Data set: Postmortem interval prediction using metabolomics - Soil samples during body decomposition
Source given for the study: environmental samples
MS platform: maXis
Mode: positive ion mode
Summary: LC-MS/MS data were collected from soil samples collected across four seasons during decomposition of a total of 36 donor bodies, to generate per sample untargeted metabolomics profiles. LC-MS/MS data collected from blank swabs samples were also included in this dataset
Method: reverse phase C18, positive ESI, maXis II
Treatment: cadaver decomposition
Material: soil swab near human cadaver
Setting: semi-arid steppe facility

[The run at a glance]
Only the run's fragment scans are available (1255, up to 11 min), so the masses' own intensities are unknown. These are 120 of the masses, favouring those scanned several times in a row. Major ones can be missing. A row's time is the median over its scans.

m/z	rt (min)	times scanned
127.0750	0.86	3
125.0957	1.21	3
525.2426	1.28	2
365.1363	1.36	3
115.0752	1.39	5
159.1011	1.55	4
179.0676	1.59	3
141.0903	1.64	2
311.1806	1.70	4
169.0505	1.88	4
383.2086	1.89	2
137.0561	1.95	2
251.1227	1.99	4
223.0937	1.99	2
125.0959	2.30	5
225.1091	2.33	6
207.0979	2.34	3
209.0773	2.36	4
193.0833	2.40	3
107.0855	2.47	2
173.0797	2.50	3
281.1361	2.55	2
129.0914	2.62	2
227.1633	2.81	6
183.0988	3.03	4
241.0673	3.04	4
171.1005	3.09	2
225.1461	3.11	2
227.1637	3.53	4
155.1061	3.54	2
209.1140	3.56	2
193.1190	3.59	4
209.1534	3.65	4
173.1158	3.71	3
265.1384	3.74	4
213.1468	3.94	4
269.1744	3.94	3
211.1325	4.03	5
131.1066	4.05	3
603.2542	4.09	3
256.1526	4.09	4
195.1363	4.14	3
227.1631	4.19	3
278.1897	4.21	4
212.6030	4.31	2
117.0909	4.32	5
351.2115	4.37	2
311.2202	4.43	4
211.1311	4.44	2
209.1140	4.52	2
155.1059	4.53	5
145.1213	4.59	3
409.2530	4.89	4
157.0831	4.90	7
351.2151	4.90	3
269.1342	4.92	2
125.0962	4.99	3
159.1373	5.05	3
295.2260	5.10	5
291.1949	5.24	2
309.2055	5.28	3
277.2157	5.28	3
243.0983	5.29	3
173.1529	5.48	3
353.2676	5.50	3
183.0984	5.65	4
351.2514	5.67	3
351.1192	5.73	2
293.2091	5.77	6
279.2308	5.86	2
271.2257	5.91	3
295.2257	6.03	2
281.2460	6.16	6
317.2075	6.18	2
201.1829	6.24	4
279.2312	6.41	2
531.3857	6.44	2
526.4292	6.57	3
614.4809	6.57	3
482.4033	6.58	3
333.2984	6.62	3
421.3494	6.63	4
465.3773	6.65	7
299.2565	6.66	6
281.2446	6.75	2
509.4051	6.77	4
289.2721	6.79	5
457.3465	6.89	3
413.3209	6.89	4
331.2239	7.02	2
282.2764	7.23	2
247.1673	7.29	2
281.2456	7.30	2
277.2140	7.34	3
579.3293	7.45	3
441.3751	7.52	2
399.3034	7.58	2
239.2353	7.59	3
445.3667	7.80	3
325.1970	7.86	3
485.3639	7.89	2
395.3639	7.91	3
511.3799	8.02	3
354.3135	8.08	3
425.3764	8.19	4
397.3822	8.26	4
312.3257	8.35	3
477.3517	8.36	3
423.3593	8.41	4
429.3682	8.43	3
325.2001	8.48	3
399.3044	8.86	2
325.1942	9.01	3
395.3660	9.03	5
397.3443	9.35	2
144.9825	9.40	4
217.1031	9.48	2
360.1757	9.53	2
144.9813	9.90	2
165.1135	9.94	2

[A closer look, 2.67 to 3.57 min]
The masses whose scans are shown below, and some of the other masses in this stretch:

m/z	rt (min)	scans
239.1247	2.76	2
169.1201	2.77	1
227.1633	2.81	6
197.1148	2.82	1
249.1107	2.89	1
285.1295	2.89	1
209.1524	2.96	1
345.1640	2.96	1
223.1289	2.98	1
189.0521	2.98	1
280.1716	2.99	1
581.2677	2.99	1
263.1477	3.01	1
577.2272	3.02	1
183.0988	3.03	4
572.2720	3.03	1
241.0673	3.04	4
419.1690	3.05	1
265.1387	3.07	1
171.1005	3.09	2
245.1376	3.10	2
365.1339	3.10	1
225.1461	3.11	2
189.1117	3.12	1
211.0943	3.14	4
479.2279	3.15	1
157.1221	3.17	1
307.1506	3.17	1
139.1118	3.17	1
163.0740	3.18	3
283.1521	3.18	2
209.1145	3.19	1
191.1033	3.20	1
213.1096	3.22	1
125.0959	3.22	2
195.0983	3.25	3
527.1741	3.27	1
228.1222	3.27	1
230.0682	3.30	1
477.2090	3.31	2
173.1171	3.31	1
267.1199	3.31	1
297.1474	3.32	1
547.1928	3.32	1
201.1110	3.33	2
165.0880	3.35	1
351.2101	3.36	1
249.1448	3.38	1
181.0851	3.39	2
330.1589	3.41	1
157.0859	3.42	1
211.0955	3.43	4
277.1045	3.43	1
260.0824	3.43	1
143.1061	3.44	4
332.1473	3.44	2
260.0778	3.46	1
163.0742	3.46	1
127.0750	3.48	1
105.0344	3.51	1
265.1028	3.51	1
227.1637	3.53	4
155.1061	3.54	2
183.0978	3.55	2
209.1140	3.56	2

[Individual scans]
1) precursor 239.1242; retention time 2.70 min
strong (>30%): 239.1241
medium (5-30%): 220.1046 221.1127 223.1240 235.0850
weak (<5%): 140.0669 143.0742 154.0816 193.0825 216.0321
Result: Precursor loses H2O to 221.1127, C2H6O to 193.0825. Formula: undetermined. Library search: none.

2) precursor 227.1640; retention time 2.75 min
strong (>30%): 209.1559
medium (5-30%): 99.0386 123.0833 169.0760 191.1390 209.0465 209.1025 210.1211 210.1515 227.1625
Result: Ion formula C13H23O3+; adduct and structure open. A better scan would help confirm this. Some main peaks are unassigned, so the spectrum may be mixed.

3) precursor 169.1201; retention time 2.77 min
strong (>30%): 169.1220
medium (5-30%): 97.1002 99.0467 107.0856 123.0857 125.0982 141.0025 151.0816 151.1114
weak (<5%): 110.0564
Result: Best ion formula, uncertain: C10H17O2+.

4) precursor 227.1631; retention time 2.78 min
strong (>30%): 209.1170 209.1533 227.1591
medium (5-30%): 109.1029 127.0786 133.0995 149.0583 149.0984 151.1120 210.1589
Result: Best ion formula, uncertain: C13H23O3+.
Fragment ions: 109.1029 C8H13+; 133.0995 C10H13+; 151.1120 C10H15O+ (C3H8O2 lost); 209.1533 C13H21O2+ (H2O lost)

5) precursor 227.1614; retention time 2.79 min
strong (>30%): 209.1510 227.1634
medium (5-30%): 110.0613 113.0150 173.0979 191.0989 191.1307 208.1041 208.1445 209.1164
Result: Best ion formula, uncertain: C13H23O3+. A better scan would help confirm this.

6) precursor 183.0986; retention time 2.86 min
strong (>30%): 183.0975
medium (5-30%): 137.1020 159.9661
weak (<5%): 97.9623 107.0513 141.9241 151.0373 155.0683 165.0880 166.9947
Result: Precursor loses H2O to 165.0880, C2H4 to 155.0683. Formula: undetermined. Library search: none.

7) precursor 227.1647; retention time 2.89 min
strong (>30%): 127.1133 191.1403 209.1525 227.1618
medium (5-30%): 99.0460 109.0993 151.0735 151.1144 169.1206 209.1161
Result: Best ion formula, uncertain: C13H23O3+.
Fragment ions: 109.0993 C8H13+; 127.1133 C8H15O+; 169.1206 C10H17O2+ (C3H6O lost); 209.1525 C13H21O2+ (H2O lost); 227.1618 C13H23O3+ precursor

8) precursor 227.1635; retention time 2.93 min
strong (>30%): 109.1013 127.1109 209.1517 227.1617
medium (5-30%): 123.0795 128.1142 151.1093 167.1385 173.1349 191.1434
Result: Ion formula C13H23O3+; adduct and structure open.
Fragment ions: 109.1013 C8H13+; 123.0795 C8H11O+; 127.1109 C8H15O+; 191.1434 C13H19O+ (2 H2O lost); 209.1517 C13H21O2+ (H2O lost); 227.1617 C13H23O3+ precursor

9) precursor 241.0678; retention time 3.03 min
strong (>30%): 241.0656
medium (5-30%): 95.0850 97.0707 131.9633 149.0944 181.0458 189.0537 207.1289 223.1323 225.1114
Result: Best ion formula, uncertain: C9H14NaO6+. A better scan would help confirm this.

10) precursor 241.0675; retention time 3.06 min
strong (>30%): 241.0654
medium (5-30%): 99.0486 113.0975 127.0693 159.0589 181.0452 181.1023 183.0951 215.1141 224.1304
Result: Best ion formula, uncertain: C9H14NaO6+.

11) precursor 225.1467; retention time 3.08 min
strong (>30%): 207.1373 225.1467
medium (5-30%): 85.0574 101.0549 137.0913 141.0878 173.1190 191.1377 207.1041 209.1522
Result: Ion C13H21O3+, likely [M+H]+ of C13H20O3; structure open. A better scan would help confirm this.
Fragment ions: 173.1190 C9H17O3+ (C4H4 lost); 207.1373 C13H19O2+ (H2O lost); 225.1467 C13H21O3+ precursor

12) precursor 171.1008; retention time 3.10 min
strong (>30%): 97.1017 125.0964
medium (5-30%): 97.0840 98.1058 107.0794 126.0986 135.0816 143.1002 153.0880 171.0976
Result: Ion C9H15O3+, likely [M+H]+ of C9H14O3; structure open.
Possible structures (probability): 3,3,6,6-tetramethyloxane-2,5-dione, CC1(C)CC(=O)C(C)(C)OC1=O as [M+H]+: 0.05; 2,2-dimethyl-4-oxocyclohexane-1-carboxylic acid, CC1(C)CC(=O)CCC1C(=O)O as [M+H]+: 0.04; Azelaic acid, O=C(O)CCCCCCCC(=O)O as [M+H-H2O]+: 0.04; 1,2,2-trimethyl-3-oxocyclopentane-1-carboxylic acid, CC1(C)C(=O)CCC1(C)C(=O)O as [M+H]+: 0.03; something else: 0.84
Fragment ions: 97.1017 C7H13+ (C2H2O3 lost); 125.0964 C8H13O+ (CH2O2 lost); 135.0816 C9H11O+ (2 H2O lost)

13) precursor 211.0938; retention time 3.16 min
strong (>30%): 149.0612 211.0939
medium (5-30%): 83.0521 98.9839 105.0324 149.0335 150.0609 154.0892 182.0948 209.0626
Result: Ion formula C11H15O4+; adduct and structure open. A better scan would help confirm this.

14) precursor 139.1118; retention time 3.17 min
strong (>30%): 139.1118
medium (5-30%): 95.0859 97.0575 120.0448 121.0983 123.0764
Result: Ion formula C9H15O+; adduct and structure open.

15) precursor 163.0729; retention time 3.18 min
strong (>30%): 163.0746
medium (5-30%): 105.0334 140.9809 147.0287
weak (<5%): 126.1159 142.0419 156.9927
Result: Ion formula C10H11O2+; adduct and structure open. A better scan would help confirm this.
Possible structures for C10H10O2 [M+H]+ (probability): Benzoylacetone, CC(=O)CC(=O)c1ccccc1: 0.26; Allyl benzoate, C=CCOC(=O)c1ccccc1: 0.13; cyclopropyl benzoate, O=C(OC1CC1)c1ccccc1: 0.03; something else: 0.58
Fragment ions: 105.0334 C7H5O+ (C3H6O lost); 163.0746 C10H11O2+ precursor

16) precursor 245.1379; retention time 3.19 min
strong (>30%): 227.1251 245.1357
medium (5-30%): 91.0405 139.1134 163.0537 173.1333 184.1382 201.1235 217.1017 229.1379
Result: Best ion formula, uncertain: C12H21O5+. A better scan would help confirm this.

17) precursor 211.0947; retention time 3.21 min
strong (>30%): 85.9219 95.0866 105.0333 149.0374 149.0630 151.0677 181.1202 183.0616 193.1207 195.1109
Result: Small ions: 95.0866 C7H11+. Formula: undetermined. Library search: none.

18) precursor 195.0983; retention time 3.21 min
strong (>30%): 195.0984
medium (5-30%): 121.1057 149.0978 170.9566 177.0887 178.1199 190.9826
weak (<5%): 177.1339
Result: Ion formula C9H16NaO3+; adduct and structure open. This ion alone may not settle the call.

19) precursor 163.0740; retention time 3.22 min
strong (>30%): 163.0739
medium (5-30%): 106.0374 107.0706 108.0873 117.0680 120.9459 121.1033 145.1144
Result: Best ion formula, uncertain: C10H11O2+. A better scan would help confirm this.

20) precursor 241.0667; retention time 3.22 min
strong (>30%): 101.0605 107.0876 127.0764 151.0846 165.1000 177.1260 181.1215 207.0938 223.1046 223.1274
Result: Formula: undetermined. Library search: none.

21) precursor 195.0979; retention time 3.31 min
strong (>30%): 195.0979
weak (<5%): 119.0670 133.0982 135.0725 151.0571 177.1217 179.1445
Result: Best ion formula, uncertain: C9H16NaO3+. This ion alone may not settle the call.

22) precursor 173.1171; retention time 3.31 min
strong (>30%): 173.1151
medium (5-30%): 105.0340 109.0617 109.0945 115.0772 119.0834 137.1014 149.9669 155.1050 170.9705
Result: Best ion formula, uncertain: C9H17O3+.

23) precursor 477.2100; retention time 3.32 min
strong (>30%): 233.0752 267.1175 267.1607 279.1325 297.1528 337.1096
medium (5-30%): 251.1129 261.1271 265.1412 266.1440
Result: Best ion formula, uncertain: C25H33O9+. A better scan would help confirm this.

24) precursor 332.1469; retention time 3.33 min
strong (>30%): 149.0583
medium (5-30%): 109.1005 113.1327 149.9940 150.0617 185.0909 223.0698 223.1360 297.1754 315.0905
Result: Ion C18H22NO5+, likely [M+NH4]+ of C18H18O5; structure open. A better scan would help confirm this.
Possible structures for C18H18O5 [M+NH4]+ (probability): Diethylene glycol dibenzoate, O=C(OCCOCCOC(=O)c1ccccc1)c1ccccc1: 0.32; something else: 0.68
Fragment ions: 109.1005 C8H13+; 113.1327 C8H17+; 149.0583 C9H9O2+

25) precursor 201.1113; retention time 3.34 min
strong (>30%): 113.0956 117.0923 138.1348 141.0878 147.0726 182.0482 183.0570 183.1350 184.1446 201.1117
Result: Best ion formula, uncertain: C10H17O4+. A better scan would help confirm this. Some main peaks are unassigned, so the spectrum may be mixed.

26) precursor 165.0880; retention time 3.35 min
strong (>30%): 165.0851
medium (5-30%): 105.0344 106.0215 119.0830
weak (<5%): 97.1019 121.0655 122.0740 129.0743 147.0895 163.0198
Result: Precursor loses CH2O2 to 119.0830. Small ions: 97.1019 C7H13+. Formula: undetermined. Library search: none.

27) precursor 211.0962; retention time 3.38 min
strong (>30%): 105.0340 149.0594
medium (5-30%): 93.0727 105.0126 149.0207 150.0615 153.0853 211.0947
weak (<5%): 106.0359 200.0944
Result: [M+H]+ of C11H14O4, probably 2-(2-Hydroxyethoxy)ethyl benzoate, O=C(OCCOCCO)c1ccccc1. Likely class: Benzene and substituted derivatives. A better scan would help confirm this.
Possible structures for C11H14O4 [M+H]+ (probability): 2-(2-Hydroxyethoxy)ethyl benzoate, O=C(OCCOCCO)c1ccccc1: 0.71; something else: 0.29
Fragment ions: 105.0340 C7H5O+ benzoyl; 149.0594 C9H9O2+ (*CCOC(=O)c1ccccc1); 211.0947 C11H15O4+ precursor

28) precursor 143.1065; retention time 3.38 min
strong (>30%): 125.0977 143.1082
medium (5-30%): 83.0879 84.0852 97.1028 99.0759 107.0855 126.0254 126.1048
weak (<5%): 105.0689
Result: Ion formula C8H15O2+; adduct and structure open.
Fragment ions: 97.1028 C7H13+ (CH2O2 lost); 107.0855 C8H11+ (2 H2O lost); 125.0977 C8H13O+ (H2O lost); 143.1082 C8H15O2+ precursor

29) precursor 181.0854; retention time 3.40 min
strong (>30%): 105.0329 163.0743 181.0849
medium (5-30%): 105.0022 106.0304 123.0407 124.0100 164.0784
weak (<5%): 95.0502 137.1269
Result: Ion C10H13O3+, likely [M+H]+ of C10H12O3; structure open. Likely class: Benzene and substituted derivatives. A better scan would help confirm this.
Possible structures for C10H12O3 [M+H]+ (probability): 3-hydroxypropyl benzoate, O=C(OCCCO)c1ccccc1: 0.38; 2-hydroxypropyl benzoate, CC(O)COC(=O)c1ccccc1: 0.11; 2-phenyl-1,3-dioxan-2-ol, OC1(c2ccccc2)OCCCO1: 0.05; something else: 0.46
Fragment ions: 95.0502 C6H7O+ (C4H6O2 lost); 105.0329 C7H5O+ (C3H8O2 lost); 163.0743 C10H11O2+ (H2O lost); 181.0849 C10H13O3+ precursor

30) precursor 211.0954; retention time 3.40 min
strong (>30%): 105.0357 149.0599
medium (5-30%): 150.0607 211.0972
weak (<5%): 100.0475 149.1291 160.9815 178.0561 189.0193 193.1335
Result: [M+H]+ of C11H14O4, probably 2-(2-Hydroxyethoxy)ethyl benzoate, O=C(OCCOCCO)c1ccccc1. Likely class: Benzene and substituted derivatives. A better scan would help confirm this.
Possible structures for C11H14O4 [M+H]+ (probability): 2-(2-Hydroxyethoxy)ethyl benzoate, O=C(OCCOCCO)c1ccccc1: 0.75; something else: 0.25
Fragment ions: 149.0599 C9H9O2+ (*CCOC(=O)c1ccccc1); 211.0972 C11H15O4+ precursor

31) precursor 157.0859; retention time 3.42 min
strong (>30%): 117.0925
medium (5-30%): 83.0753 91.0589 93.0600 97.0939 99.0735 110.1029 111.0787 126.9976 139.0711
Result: Best ion formula, uncertain: C8H13O3+. A better scan would help confirm this.

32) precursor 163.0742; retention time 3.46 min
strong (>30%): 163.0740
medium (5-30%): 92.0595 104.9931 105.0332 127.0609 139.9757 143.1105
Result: Best ion formula, uncertain: C10H11O2+.

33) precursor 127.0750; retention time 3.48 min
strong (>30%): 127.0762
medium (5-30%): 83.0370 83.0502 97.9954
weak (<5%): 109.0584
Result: Best ion formula, uncertain: C7H11O2+. Possibly formed in the source.

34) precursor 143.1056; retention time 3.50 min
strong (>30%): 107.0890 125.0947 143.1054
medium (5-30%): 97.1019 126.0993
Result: Ion C8H15O2+, likely [M+H]+ of C8H14O2; structure open.

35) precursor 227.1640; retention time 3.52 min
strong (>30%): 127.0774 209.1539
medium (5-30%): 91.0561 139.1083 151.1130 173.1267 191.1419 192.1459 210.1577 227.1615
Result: Best ion formula, uncertain: C13H23O3+. Some main peaks are unassigned, so the spectrum may be mixed.

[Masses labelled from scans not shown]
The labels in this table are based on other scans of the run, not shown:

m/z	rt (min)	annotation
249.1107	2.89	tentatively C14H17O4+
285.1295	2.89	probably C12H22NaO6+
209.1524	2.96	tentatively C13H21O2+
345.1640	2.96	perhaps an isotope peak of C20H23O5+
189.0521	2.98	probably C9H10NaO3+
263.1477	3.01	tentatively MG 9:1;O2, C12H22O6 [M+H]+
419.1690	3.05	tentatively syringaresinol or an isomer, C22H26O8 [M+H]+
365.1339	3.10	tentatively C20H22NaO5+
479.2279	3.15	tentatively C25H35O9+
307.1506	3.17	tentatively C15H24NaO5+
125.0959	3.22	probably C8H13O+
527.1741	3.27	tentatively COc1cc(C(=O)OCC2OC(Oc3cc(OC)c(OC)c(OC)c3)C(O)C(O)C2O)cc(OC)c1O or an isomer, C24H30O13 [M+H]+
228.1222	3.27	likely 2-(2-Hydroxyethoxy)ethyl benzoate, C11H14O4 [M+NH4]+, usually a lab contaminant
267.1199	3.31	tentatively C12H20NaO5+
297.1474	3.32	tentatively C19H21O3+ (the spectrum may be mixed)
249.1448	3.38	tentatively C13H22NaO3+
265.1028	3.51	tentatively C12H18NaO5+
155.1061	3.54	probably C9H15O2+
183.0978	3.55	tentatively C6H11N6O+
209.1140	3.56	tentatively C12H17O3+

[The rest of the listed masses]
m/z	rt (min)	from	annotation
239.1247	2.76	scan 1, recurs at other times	no label (perhaps background, or a peak's tail)
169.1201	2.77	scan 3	tentatively C10H17O2+
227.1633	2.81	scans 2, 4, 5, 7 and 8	probably C13H23O3+ (the spectrum may be mixed)
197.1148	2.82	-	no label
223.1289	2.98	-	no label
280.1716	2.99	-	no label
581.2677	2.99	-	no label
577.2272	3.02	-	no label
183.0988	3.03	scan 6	no label
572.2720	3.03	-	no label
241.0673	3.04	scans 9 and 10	tentatively C9H14NaO6+
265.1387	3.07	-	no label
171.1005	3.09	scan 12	probably C9H14O3 [M+H]+
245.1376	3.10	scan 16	tentatively C12H21O5+
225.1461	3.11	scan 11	probably C13H20O3 [M+H]+
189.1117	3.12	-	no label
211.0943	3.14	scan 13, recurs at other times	probably C11H15O4+ (perhaps background, or a peak's tail)
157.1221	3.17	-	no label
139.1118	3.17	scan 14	probably C9H15O+
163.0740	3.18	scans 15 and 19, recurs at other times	probably C10H11O2+ (perhaps background, or a peak's tail)
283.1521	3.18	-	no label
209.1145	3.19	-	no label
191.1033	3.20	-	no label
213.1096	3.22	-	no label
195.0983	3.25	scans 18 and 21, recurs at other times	probably C9H16NaO3+ (perhaps background, or a peak's tail)
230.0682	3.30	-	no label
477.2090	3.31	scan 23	tentatively C25H33O9+
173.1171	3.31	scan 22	tentatively C9H17O3+
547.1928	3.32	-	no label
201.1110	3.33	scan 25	tentatively C10H17O4+ (the spectrum may be mixed)
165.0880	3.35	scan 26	no label
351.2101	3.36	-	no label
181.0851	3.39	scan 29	probably C10H12O3 [M+H]+
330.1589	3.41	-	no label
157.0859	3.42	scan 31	tentatively C8H13O3+
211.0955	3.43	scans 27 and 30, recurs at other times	likely 2-(2-Hydroxyethoxy)ethyl benzoate, C11H14O4 [M+H]+, usually a lab contaminant (perhaps background, or a peak's tail)
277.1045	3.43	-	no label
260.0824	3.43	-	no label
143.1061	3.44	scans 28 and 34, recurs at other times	probably C8H14O2 [M+H]+ (perhaps background, or a peak's tail)
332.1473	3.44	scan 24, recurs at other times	probably C18H18O5 [M+NH4]+ (perhaps background, or a peak's tail)
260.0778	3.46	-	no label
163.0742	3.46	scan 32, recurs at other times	tentatively C10H11O2+ (perhaps background, or a peak's tail)
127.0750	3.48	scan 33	tentatively C7H11O2+
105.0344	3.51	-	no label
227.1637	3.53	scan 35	tentatively C13H23O3+ (the spectrum may be mixed)